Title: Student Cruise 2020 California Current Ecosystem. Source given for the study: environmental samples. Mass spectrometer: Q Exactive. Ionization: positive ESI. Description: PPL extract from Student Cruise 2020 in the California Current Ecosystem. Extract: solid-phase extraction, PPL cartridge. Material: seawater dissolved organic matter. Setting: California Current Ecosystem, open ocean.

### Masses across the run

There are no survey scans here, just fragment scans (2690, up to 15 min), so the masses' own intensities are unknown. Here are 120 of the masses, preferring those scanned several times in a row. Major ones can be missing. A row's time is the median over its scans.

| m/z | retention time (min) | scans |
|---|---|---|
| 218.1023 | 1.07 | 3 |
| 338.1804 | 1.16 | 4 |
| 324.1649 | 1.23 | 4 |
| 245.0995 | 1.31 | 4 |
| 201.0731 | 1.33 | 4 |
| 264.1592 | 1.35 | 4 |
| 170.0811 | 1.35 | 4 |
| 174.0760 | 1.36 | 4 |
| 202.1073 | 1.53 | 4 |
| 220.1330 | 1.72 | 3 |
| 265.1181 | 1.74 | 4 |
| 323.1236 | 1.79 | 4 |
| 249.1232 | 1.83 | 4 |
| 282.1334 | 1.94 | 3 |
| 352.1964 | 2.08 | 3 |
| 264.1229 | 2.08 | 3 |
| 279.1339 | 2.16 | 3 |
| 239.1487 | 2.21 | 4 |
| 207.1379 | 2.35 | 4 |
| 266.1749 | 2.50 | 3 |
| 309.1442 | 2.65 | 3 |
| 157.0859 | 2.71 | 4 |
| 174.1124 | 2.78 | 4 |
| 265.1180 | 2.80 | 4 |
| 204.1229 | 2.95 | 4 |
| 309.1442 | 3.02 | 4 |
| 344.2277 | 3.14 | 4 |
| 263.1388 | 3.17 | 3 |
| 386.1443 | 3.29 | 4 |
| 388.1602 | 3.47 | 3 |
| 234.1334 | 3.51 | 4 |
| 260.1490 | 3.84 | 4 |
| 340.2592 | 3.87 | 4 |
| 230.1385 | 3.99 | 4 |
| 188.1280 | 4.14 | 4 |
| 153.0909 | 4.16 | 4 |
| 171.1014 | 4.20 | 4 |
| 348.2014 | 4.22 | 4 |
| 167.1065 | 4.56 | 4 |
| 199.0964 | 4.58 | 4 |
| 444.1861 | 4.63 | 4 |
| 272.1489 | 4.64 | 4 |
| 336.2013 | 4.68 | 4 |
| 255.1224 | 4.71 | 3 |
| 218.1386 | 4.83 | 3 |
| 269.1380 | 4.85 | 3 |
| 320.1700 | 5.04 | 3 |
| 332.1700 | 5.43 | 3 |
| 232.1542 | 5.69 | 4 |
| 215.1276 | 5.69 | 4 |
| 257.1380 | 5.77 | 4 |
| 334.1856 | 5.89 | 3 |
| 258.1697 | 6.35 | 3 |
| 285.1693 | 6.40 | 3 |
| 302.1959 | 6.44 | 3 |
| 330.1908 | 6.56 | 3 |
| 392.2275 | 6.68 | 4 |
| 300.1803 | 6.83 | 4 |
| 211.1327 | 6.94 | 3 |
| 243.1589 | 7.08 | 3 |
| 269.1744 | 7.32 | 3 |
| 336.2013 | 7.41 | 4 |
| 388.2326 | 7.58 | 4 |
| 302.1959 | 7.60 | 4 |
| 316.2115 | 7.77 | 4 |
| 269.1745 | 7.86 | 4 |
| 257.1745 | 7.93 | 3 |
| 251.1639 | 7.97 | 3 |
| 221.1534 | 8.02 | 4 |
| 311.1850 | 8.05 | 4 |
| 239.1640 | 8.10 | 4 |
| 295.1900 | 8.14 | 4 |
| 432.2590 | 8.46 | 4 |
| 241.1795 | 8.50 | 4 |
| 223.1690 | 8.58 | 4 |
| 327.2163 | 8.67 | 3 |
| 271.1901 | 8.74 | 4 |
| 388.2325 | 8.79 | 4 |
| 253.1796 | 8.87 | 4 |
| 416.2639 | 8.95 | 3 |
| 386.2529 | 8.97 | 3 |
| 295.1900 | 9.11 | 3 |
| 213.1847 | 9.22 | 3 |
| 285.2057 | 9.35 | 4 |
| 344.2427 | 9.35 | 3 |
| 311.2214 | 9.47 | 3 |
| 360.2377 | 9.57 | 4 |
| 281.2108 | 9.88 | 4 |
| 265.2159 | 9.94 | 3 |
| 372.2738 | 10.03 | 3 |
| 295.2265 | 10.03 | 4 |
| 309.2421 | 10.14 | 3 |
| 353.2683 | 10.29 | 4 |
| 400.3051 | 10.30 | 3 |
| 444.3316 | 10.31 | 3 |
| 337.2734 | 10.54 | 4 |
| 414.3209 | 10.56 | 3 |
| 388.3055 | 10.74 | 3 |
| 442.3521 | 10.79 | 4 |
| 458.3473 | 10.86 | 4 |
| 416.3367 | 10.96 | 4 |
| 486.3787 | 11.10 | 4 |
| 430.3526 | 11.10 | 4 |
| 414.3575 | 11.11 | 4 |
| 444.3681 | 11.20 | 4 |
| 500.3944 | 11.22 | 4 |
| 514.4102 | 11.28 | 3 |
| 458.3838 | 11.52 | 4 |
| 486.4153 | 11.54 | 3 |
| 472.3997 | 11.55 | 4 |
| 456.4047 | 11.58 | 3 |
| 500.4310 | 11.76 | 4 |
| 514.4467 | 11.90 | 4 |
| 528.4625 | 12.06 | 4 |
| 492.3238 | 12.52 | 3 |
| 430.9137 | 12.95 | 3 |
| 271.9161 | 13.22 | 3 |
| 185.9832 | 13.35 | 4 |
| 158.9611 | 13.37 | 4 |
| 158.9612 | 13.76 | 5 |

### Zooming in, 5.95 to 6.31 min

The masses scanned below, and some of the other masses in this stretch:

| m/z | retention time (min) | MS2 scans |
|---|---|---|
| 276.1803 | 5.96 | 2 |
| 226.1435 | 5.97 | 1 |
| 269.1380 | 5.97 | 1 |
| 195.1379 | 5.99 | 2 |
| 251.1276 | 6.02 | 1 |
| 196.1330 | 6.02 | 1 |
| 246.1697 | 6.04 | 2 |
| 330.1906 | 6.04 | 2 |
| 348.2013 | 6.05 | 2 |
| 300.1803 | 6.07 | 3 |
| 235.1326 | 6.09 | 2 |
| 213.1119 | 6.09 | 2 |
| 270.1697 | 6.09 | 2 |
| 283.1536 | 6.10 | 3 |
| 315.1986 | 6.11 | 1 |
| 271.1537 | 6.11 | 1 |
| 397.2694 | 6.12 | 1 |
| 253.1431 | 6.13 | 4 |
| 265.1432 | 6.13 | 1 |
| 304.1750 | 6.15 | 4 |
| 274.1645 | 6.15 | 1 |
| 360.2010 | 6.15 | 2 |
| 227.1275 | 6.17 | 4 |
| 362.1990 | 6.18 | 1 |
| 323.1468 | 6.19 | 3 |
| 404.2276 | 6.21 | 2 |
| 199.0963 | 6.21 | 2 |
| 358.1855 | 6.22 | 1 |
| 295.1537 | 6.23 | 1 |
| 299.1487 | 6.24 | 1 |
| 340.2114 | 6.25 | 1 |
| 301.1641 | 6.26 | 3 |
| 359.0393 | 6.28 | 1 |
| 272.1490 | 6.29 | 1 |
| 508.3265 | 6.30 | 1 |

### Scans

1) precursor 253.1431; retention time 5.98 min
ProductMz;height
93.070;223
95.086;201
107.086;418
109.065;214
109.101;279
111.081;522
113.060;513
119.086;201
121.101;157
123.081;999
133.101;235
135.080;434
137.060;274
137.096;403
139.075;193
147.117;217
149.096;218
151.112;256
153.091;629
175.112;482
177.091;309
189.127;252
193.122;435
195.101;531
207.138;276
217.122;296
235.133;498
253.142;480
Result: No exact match. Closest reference: artemisinin, CC1CCC2C(C)C(=O)OC3OC4(C)CCC1C32OO4 ([M+H-H2O]+ 265.1434), shifted by -12.0000 (-C). Ion formula C14H21O4+. The link is tentative.
Peaks: 253.142 = C14H21O4+ precursor; 235.133 = C14H19O3+; 217.122 = C14H17O2+; 207.138 = C13H19O2+; 195.101 = C11H15O3+; 193.122 = C12H17O2+; 189.127 = C13H17O+; 177.091 = C11H13O2+; 175.112 = C12H15O+; 153.091 = C9H13O2+; 151.112 = C10H15O+; 149.096 = C10H13O+; 147.117 = C11H15+; 139.075 = C8H11O2+; 135.080 = C9H11O+; 119.086 = C9H11+; 113.060 = C6H9O2+; 111.081 = C7H11O+; 109.101 = C8H13+; 109.065 = C7H9O+; 107.086 = C8H11+; 95.086 = C7H11+; 93.070 = C7H9+

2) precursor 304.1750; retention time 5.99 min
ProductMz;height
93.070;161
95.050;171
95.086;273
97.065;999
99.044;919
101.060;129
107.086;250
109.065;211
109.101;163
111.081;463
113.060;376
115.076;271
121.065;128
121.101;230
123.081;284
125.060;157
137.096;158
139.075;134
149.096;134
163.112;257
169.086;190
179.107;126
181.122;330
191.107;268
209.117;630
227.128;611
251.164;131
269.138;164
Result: Ion formula C14H26NO6+; adduct and structure open. Confidence 1.00.
Peaks: 269.138 = C14H21O5+; 227.128 = C12H19O4+; 209.117 = C12H17O3+; 191.107 = C12H15O2+; 181.122 = C11H17O2+; 179.107 = C11H15O2+; 169.086 = C9H13O3+; 163.112 = C11H15O+; 149.096 = C10H13O+; 139.075 = C8H11O2+; 125.060 = C7H9O2+; 121.065 = C8H9O+; 115.076 = C6H11O2+; 113.060 = C6H9O2+; 111.081 = C7H11O+; 109.101 = C8H13+; 109.065 = C7H9O+; 107.086 = C8H11+; 101.060 = C5H9O2+; 99.044 = C5H7O2+; 97.065 = C6H9O+; 95.086 = C7H11+; 95.050 = C6H7O+; 93.070 = C7H9+

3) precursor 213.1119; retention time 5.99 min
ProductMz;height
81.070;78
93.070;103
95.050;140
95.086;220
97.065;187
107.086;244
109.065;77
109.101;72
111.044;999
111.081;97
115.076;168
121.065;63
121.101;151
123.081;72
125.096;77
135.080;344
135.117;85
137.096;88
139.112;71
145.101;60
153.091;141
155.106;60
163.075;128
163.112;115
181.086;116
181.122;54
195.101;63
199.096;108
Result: Ion formula C11H17O4+; adduct and structure open. Confidence 1.00.
Peaks: 199.096 = C10H15O4+; 195.101 = C11H15O3+; 181.086 = C10H13O3+; 163.075 = C10H11O2+; 155.106 = C9H15O2+; 153.091 = C9H13O2+; 139.112 = C9H15O+; 135.080 = C9H11O+; 121.065 = C8H9O+; 115.076 = C6H11O2+; 111.081 = C7H11O+; 111.044 = C6H7O2+; 109.101 = C8H13+; 109.065 = C7H9O+; 107.086 = C8H11+; 97.065 = C6H9O+; 95.086 = C7H11+; 95.050 = C6H7O+; 93.070 = C7H9+; 81.070 = C6H9+

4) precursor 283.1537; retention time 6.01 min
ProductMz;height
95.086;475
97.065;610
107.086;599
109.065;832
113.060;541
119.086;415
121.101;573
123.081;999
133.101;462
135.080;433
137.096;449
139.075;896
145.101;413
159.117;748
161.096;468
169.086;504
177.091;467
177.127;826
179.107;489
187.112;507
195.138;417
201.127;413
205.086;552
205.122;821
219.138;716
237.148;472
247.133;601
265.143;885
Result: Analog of Damsin (C=C1C(=O)OC2C1CCC(C)C1CCC(=O)C12C); mass difference +34.0055, +H2O2. Ion C15H23O5+, neutral C15H22O5. The formula is firmer than the structure.
Peaks: 265.143 = C15H21O4+; 247.133 = C15H19O3+; 237.148 = C14H21O3+; 219.138 = C14H19O2+; 205.122 = C13H17O2+; 205.086 = C12H13O3+; 195.138 = C12H19O2+; 187.112 = C13H15O+; 179.107 = C11H15O2+; 177.091 = C11H13O2+; 169.086 = C9H13O3+; 161.096 = C11H13O+; 159.117 = C12H15+; 145.101 = C11H13+; 139.075 = C8H11O2+; 135.080 = C9H11O+; 119.086 = C9H11+; 113.060 = C6H9O2+; 109.065 = C7H9O+; 107.086 = C8H11+; 97.065 = C6H9O+; 95.086 = C7H11+

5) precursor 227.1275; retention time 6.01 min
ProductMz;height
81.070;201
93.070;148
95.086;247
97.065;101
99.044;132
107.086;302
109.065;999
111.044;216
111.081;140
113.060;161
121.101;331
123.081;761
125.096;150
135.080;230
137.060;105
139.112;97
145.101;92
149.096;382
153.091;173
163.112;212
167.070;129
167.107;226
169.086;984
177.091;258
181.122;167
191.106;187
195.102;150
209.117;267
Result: Ion formula C12H19O4+; adduct and structure open. Confidence 1.00.
Peaks: 209.117 = C12H17O3+; 195.102 = C11H15O3+; 191.106 = C12H15O2+; 181.122 = C11H17O2+; 177.091 = C11H13O2+; 169.086 = C9H13O3+; 167.107 = C10H15O2+; 167.070 = C9H11O3+; 163.112 = C11H15O+; 153.091 = C9H13O2+; 149.096 = C10H13O+; 145.101 = C11H13+; 139.112 = C9H15O+; 137.060 = C8H9O2+; 135.080 = C9H11O+; 113.060 = C6H9O2+; 111.081 = C7H11O+; 111.044 = C6H7O2+; 109.065 = C7H9O+; 107.086 = C8H11+; 99.044 = C5H7O2+; 97.065 = C6H9O+; 95.086 = C7H11+; 93.070 = C7H9+; 81.070 = C6H9+

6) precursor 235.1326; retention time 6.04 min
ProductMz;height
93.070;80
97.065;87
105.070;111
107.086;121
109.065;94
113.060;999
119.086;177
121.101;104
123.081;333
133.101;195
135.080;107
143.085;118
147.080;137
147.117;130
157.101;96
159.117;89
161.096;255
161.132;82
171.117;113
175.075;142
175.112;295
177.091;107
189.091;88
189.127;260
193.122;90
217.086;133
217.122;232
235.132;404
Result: Ion formula C14H19O3+; adduct and structure open. Confidence 1.00.
Peaks: 235.132 = C14H19O3+ precursor; 217.122 = C14H17O2+; 193.122 = C12H17O2+; 189.127 = C13H17O+; 189.091 = C12H13O2+; 177.091 = C11H13O2+; 175.112 = C12H15O+; 175.075 = C11H11O2+; 171.117 = C13H15+; 161.132 = C12H17+; 161.096 = C11H13O+; 159.117 = C12H15+; 157.101 = C12H13+; 147.117 = C11H15+; 147.080 = C10H11O+; 143.085 = C11H11+; 135.080 = C9H11O+; 119.086 = C9H11+; 113.060 = C6H9O2+; 109.065 = C7H9O+; 107.086 = C8H11+; 105.070 = C8H9+; 97.065 = C6H9O+; 93.070 = C7H9+

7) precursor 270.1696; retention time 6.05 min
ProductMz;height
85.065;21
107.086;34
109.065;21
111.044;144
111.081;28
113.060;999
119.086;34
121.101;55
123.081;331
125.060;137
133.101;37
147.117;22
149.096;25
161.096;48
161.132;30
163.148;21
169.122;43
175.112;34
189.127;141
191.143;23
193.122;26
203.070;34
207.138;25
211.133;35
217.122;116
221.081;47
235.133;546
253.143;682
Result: Ion formula C14H24NO4+; adduct and structure open. Confidence 1.00.
Peaks: 253.143 = C14H21O4+; 235.133 = C14H19O3+; 217.122 = C14H17O2+; 189.127 = C13H17O+; 169.122 = C10H17O2+; 161.096 = C11H13O+; 125.060 = C7H9O2+; 113.060 = C6H9O2+; 111.044 = C6H7O2+

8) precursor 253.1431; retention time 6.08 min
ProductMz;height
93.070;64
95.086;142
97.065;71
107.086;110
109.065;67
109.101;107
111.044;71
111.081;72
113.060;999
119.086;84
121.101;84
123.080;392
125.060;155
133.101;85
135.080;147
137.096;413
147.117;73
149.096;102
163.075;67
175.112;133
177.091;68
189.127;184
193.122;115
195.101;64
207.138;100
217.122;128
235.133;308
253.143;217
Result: Ion formula C14H21O4+; adduct and structure open. Confidence 0.99.
Peaks: 253.143 = C14H21O4+ precursor; 235.133 = C14H19O3+; 217.122 = C14H17O2+; 207.138 = C13H19O2+; 195.101 = C11H15O3+; 193.122 = C12H17O2+; 189.127 = C13H17O+; 177.091 = C11H13O2+; 175.112 = C12H15O+; 163.075 = C10H11O2+; 149.096 = C10H13O+; 147.117 = C11H15+; 135.080 = C9H11O+; 125.060 = C7H9O2+; 119.086 = C9H11+; 113.060 = C6H9O2+; 111.081 = C7H11O+; 111.044 = C6H7O2+; 109.101 = C8H13+; 109.065 = C7H9O+; 107.086 = C8H11+; 97.065 = C6H9O+; 95.086 = C7H11+; 93.070 = C7H9+

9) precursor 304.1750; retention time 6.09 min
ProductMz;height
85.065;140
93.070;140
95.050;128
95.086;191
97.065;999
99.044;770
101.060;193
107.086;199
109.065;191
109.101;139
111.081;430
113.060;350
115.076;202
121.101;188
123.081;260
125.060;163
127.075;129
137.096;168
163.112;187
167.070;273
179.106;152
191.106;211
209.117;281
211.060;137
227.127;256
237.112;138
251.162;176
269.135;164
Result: Ion C14H26NO6+, likely [M+NH4]+ of C14H22O6; structure open. Confidence 0.98.
Peaks: 237.112 = C13H17O4+; 227.127 = C12H19O4+; 209.117 = C12H17O3+; 191.106 = C12H15O2+; 179.106 = C11H15O2+; 167.070 = C9H11O3+; 163.112 = C11H15O+; 127.075 = C7H11O2+; 125.060 = C7H9O2+; 115.076 = C6H11O2+; 113.060 = C6H9O2+; 111.081 = C7H11O+; 109.101 = C8H13+; 109.065 = C7H9O+; 107.086 = C8H11+; 101.060 = C5H9O2+; 99.044 = C5H7O2+; 97.065 = C6H9O+; 95.086 = C7H11+; 95.050 = C6H7O+; 93.070 = C7H9+; 85.065 = C5H9O+

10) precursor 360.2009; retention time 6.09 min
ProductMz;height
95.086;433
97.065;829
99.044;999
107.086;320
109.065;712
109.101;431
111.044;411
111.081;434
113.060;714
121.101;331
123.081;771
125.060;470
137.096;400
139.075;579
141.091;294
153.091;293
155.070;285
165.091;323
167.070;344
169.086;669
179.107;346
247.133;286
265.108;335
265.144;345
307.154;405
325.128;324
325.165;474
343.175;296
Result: Ion formula C17H30NO7+; adduct and structure open. Confidence 0.97.
Peaks: 343.175 = C17H27O7+; 325.165 = C17H25O6+; 307.154 = C17H23O5+; 265.144 = C15H21O4+; 265.108 = C14H17O5+; 247.133 = C15H19O3+; 179.107 = C11H15O2+; 169.086 = C9H13O3+; 167.070 = C9H11O3+; 165.091 = C10H13O2+; 155.070 = C8H11O3+; 153.091 = C9H13O2+; 141.091 = C8H13O2+; 139.075 = C8H11O2+; 125.060 = C7H9O2+; 113.060 = C6H9O2+; 111.081 = C7H11O+; 111.044 = C6H7O2+; 109.101 = C8H13+; 109.065 = C7H9O+; 107.086 = C8H11+; 99.044 = C5H7O2+; 97.065 = C6H9O+; 95.086 = C7H11+

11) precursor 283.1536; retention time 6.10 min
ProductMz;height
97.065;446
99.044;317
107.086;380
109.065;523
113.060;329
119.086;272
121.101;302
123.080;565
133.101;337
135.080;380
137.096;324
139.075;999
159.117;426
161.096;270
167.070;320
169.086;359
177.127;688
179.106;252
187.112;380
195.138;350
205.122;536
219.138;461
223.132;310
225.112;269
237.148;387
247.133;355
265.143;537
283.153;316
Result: Ion formula C15H23O5+; adduct and structure open. Confidence 1.00.
Peaks: 283.153 = C15H23O5+ precursor; 265.143 = C15H21O4+; 247.133 = C15H19O3+; 237.148 = C14H21O3+; 225.112 = C12H17O4+; 223.132 = C13H19O3+; 219.138 = C14H19O2+; 205.122 = C13H17O2+; 195.138 = C12H19O2+; 187.112 = C13H15O+; 179.106 = C11H15O2+; 177.127 = C12H17O+; 169.086 = C9H13O3+; 167.070 = C9H11O3+; 161.096 = C11H13O+; 159.117 = C12H15+; 139.075 = C8H11O2+; 135.080 = C9H11O+; 119.086 = C9H11+; 113.060 = C6H9O2+; 109.065 = C7H9O+; 107.086 = C8H11+; 99.044 = C5H7O2+; 97.065 = C6H9O+

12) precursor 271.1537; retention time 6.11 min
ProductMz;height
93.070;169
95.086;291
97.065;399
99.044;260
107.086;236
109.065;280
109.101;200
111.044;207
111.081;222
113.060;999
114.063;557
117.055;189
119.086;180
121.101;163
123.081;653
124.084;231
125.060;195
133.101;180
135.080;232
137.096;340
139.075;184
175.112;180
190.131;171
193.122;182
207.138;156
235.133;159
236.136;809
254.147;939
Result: Ion C14H23O5+, likely [M+H]+ of C14H22O5; structure open. Confidence 0.95.
Peaks: 235.133 = C14H19O3+; 207.138 = C13H19O2+; 193.122 = C12H17O2+; 175.112 = C12H15O+; 139.075 = C8H11O2+; 135.080 = C9H11O+; 125.060 = C7H9O2+; 119.086 = C9H11+; 117.055 = C5H9O3+; 113.060 = C6H9O2+; 111.081 = C7H11O+; 111.044 = C6H7O2+; 109.101 = C8H13+; 109.065 = C7H9O+; 107.086 = C8H11+; 99.044 = C5H7O2+; 97.065 = C6H9O+; 95.086 = C7H11+; 93.070 = C7H9+

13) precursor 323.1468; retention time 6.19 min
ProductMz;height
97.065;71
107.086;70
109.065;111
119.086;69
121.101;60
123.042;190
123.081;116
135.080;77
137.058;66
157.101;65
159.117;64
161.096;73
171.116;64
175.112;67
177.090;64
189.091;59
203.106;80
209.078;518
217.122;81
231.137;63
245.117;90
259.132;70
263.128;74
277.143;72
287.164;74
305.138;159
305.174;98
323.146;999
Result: Ion formula C15H24NaO6+; adduct and structure open. This ion alone may not settle the call. Confidence 0.93.
Peaks: 323.146 = C15H24NaO6+ precursor; 263.128 = C15H19O4+; 245.117 = C15H17O3+; 231.137 = C15H19O2+; 217.122 = C14H17O2+; 209.078 = C9H14NaO4+; 203.106 = C13H15O2+; 189.091 = C12H13O2+; 177.090 = C11H13O2+; 175.112 = C12H15O+; 171.116 = C13H15+; 161.096 = C11H13O+; 159.117 = C12H15+; 157.101 = C12H13+; 135.080 = C9H11O+; 123.042 = C5H8NaO2+; 119.086 = C9H11+; 109.065 = C7H9O+; 107.086 = C8H11+; 97.065 = C6H9O+

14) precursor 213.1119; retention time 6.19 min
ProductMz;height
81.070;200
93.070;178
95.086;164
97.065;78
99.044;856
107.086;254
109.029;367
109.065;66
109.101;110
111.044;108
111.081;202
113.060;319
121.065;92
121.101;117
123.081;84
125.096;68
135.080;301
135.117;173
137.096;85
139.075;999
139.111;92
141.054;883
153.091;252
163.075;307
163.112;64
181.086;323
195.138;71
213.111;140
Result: Ion formula C11H17O4+; adduct and structure open. Confidence 1.00.
Peaks: 213.111 = C11H17O4+ precursor; 181.086 = C10H13O3+; 163.075 = C10H11O2+; 153.091 = C9H13O2+; 141.054 = C7H9O3+; 139.111 = C9H15O+; 139.075 = C8H11O2+; 135.080 = C9H11O+; 121.065 = C8H9O+; 113.060 = C6H9O2+; 111.081 = C7H11O+; 111.044 = C6H7O2+; 109.101 = C8H13+; 109.065 = C7H9O+; 109.029 = C6H5O2+; 107.086 = C8H11+; 99.044 = C5H7O2+; 97.065 = C6H9O+; 95.086 = C7H11+; 93.070 = C7H9+; 81.070 = C6H9+

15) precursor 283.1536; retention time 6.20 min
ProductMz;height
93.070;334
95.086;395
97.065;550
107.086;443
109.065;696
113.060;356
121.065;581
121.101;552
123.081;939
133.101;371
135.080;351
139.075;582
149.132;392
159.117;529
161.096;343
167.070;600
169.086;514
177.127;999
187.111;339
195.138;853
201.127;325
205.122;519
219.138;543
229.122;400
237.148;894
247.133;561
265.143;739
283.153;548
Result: Ion formula C15H23O5+; adduct and structure open. Confidence 1.00.
Peaks: 283.153 = C15H23O5+ precursor; 265.143 = C15H21O4+; 247.133 = C15H19O3+; 237.148 = C14H21O3+; 229.122 = C15H17O2+; 219.138 = C14H19O2+; 205.122 = C13H17O2+; 201.127 = C14H17O+; 195.138 = C12H19O2+; 187.111 = C13H15O+; 177.127 = C12H17O+; 169.086 = C9H13O3+; 167.070 = C9H11O3+; 161.096 = C11H13O+; 159.117 = C12H15+; 149.132 = C11H17+; 139.075 = C8H11O2+; 135.080 = C9H11O+; 121.065 = C8H9O+; 113.060 = C6H9O2+; 109.065 = C7H9O+; 107.086 = C8H11+; 97.065 = C6H9O+; 95.086 = C7H11+; 93.070 = C7H9+

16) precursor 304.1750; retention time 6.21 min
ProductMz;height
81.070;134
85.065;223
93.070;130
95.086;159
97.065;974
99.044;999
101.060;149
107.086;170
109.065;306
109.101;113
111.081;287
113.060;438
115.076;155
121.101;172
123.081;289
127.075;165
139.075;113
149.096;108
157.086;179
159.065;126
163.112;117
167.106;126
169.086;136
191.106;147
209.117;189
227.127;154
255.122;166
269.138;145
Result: Ion formula C14H26NO6+; adduct and structure open. Confidence 1.00.
Peaks: 269.138 = C14H21O5+; 255.122 = C13H19O5+; 227.127 = C12H19O4+; 209.117 = C12H17O3+; 191.106 = C12H15O2+; 169.086 = C9H13O3+; 167.106 = C10H15O2+; 163.112 = C11H15O+; 159.065 = C7H11O4+; 157.086 = C8H13O3+; 149.096 = C10H13O+; 139.075 = C8H11O2+; 127.075 = C7H11O2+; 115.076 = C6H11O2+; 113.060 = C6H9O2+; 111.081 = C7H11O+; 109.101 = C8H13+; 109.065 = C7H9O+; 107.086 = C8H11+; 101.060 = C5H9O2+; 99.044 = C5H7O2+; 97.065 = C6H9O+; 95.086 = C7H11+; 93.070 = C7H9+; 85.065 = C5H9O+; 81.070 = C6H9+

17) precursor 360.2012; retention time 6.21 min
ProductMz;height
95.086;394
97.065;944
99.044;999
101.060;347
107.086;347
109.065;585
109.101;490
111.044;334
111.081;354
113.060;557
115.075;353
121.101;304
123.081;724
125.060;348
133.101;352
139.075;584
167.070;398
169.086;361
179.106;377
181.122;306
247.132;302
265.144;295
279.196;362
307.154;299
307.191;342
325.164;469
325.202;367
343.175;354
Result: Ion formula C17H30NO7+; adduct and structure open. Confidence 0.97.
Peaks: 343.175 = C17H27O7+; 325.164 = C17H25O6+; 307.154 = C17H23O5+; 265.144 = C15H21O4+; 247.132 = C15H19O3+; 181.122 = C11H17O2+; 179.106 = C11H15O2+; 169.086 = C9H13O3+; 167.070 = C9H11O3+; 139.075 = C8H11O2+; 125.060 = C7H9O2+; 115.075 = C6H11O2+; 113.060 = C6H9O2+; 111.081 = C7H11O+; 111.044 = C6H7O2+; 109.101 = C8H13+; 109.065 = C7H9O+; 107.086 = C8H11+; 101.060 = C5H9O2+; 99.044 = C5H7O2+; 97.065 = C6H9O+; 95.086 = C7H11+

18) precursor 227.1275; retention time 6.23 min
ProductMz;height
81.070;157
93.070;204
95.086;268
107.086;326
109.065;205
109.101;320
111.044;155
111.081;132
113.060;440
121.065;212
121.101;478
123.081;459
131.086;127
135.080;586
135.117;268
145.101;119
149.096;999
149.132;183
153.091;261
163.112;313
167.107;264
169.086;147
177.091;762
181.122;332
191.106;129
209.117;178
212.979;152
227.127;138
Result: Ion formula C12H19O4+; adduct and structure open. Confidence 1.00.
Peaks: 227.127 = C12H19O4+ precursor; 209.117 = C12H17O3+; 191.106 = C12H15O2+; 181.122 = C11H17O2+; 177.091 = C11H13O2+; 169.086 = C9H13O3+; 167.107 = C10H15O2+; 163.112 = C11H15O+; 153.091 = C9H13O2+; 149.132 = C11H17+; 149.096 = C10H13O+; 145.101 = C11H13+; 135.080 = C9H11O+; 131.086 = C10H11+; 121.065 = C8H9O+; 113.060 = C6H9O2+; 111.081 = C7H11O+; 111.044 = C6H7O2+; 109.101 = C8H13+; 109.065 = C7H9O+; 107.086 = C8H11+; 95.086 = C7H11+; 93.070 = C7H9+; 81.070 = C6H9+

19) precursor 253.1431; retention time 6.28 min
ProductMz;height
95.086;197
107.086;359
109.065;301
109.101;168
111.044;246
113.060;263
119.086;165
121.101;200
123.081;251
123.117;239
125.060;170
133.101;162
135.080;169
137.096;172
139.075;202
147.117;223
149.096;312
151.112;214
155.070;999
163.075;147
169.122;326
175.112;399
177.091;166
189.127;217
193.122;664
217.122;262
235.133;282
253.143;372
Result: Ion formula C14H21O4+; adduct and structure open. Confidence 1.00.
Peaks: 253.143 = C14H21O4+ precursor; 235.133 = C14H19O3+; 217.122 = C14H17O2+; 193.122 = C12H17O2+; 189.127 = C13H17O+; 177.091 = C11H13O2+; 175.112 = C12H15O+; 169.122 = C10H17O2+; 163.075 = C10H11O2+; 155.070 = C8H11O3+; 151.112 = C10H15O+; 149.096 = C10H13O+; 147.117 = C11H15+; 139.075 = C8H11O2+; 135.080 = C9H11O+; 125.060 = C7H9O2+; 119.086 = C9H11+; 113.060 = C6H9O2+; 111.044 = C6H7O2+; 109.101 = C8H13+; 109.065 = C7H9O+; 107.086 = C8H11+; 95.086 = C7H11+

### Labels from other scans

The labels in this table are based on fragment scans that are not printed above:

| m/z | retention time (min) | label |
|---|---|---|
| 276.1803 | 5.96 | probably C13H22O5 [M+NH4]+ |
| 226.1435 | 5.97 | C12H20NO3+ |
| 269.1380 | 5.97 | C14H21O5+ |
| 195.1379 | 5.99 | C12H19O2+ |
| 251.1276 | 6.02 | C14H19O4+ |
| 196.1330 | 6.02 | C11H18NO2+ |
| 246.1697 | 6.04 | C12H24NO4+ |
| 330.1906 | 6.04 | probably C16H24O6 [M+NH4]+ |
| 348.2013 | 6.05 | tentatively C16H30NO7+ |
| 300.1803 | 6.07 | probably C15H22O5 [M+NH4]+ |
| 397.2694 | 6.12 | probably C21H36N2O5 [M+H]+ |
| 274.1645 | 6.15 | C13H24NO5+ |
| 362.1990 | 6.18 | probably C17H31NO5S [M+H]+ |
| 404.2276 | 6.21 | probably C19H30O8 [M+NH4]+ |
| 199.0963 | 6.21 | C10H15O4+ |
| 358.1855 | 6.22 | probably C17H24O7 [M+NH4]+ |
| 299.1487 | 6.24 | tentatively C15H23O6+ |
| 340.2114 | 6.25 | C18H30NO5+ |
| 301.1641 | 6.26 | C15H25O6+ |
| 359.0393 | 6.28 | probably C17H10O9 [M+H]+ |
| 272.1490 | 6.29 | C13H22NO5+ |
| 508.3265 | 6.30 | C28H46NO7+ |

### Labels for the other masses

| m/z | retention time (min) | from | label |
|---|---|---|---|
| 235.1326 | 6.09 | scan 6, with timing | probably [M+H-2H2O]+ of the molecule that gives 271.1537 (C14H22O5) |
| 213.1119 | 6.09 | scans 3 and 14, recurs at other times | C11H17O4+ (perhaps background, or a peak's tail) |
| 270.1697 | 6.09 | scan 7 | C14H24NO4+ |
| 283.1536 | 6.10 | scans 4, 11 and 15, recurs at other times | C15H23O5+ (perhaps background, or a peak's tail) |
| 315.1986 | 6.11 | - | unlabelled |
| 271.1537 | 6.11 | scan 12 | probably C14H22O5 [M+H]+ |
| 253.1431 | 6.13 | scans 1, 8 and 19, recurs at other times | C14H21O4+ (perhaps background, or a peak's tail) |
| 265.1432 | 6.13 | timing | probably [M+H-H2O]+ of the molecule that gives 300.1803 (C15H22O5) |
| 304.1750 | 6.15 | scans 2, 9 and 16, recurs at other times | probably C14H22O6 [M+NH4]+ (perhaps background, or a peak's tail) |
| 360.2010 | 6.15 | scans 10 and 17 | C17H30NO7+ |
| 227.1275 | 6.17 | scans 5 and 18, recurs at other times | C12H19O4+ (perhaps background, or a peak's tail) |
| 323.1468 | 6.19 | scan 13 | probably C15H24NaO6+ |
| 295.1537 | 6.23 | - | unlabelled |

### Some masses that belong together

- At 6.07 min, 2 masses probably come from one molecule, C15H22O5: 300.1803 [M+NH4]+ and 265.1432 [M+H-H2O]+.
- At 6.11 min, 2 masses probably come from one molecule, C14H22O5: 271.1537 [M+H]+ and 235.1326 [M+H-2H2O]+.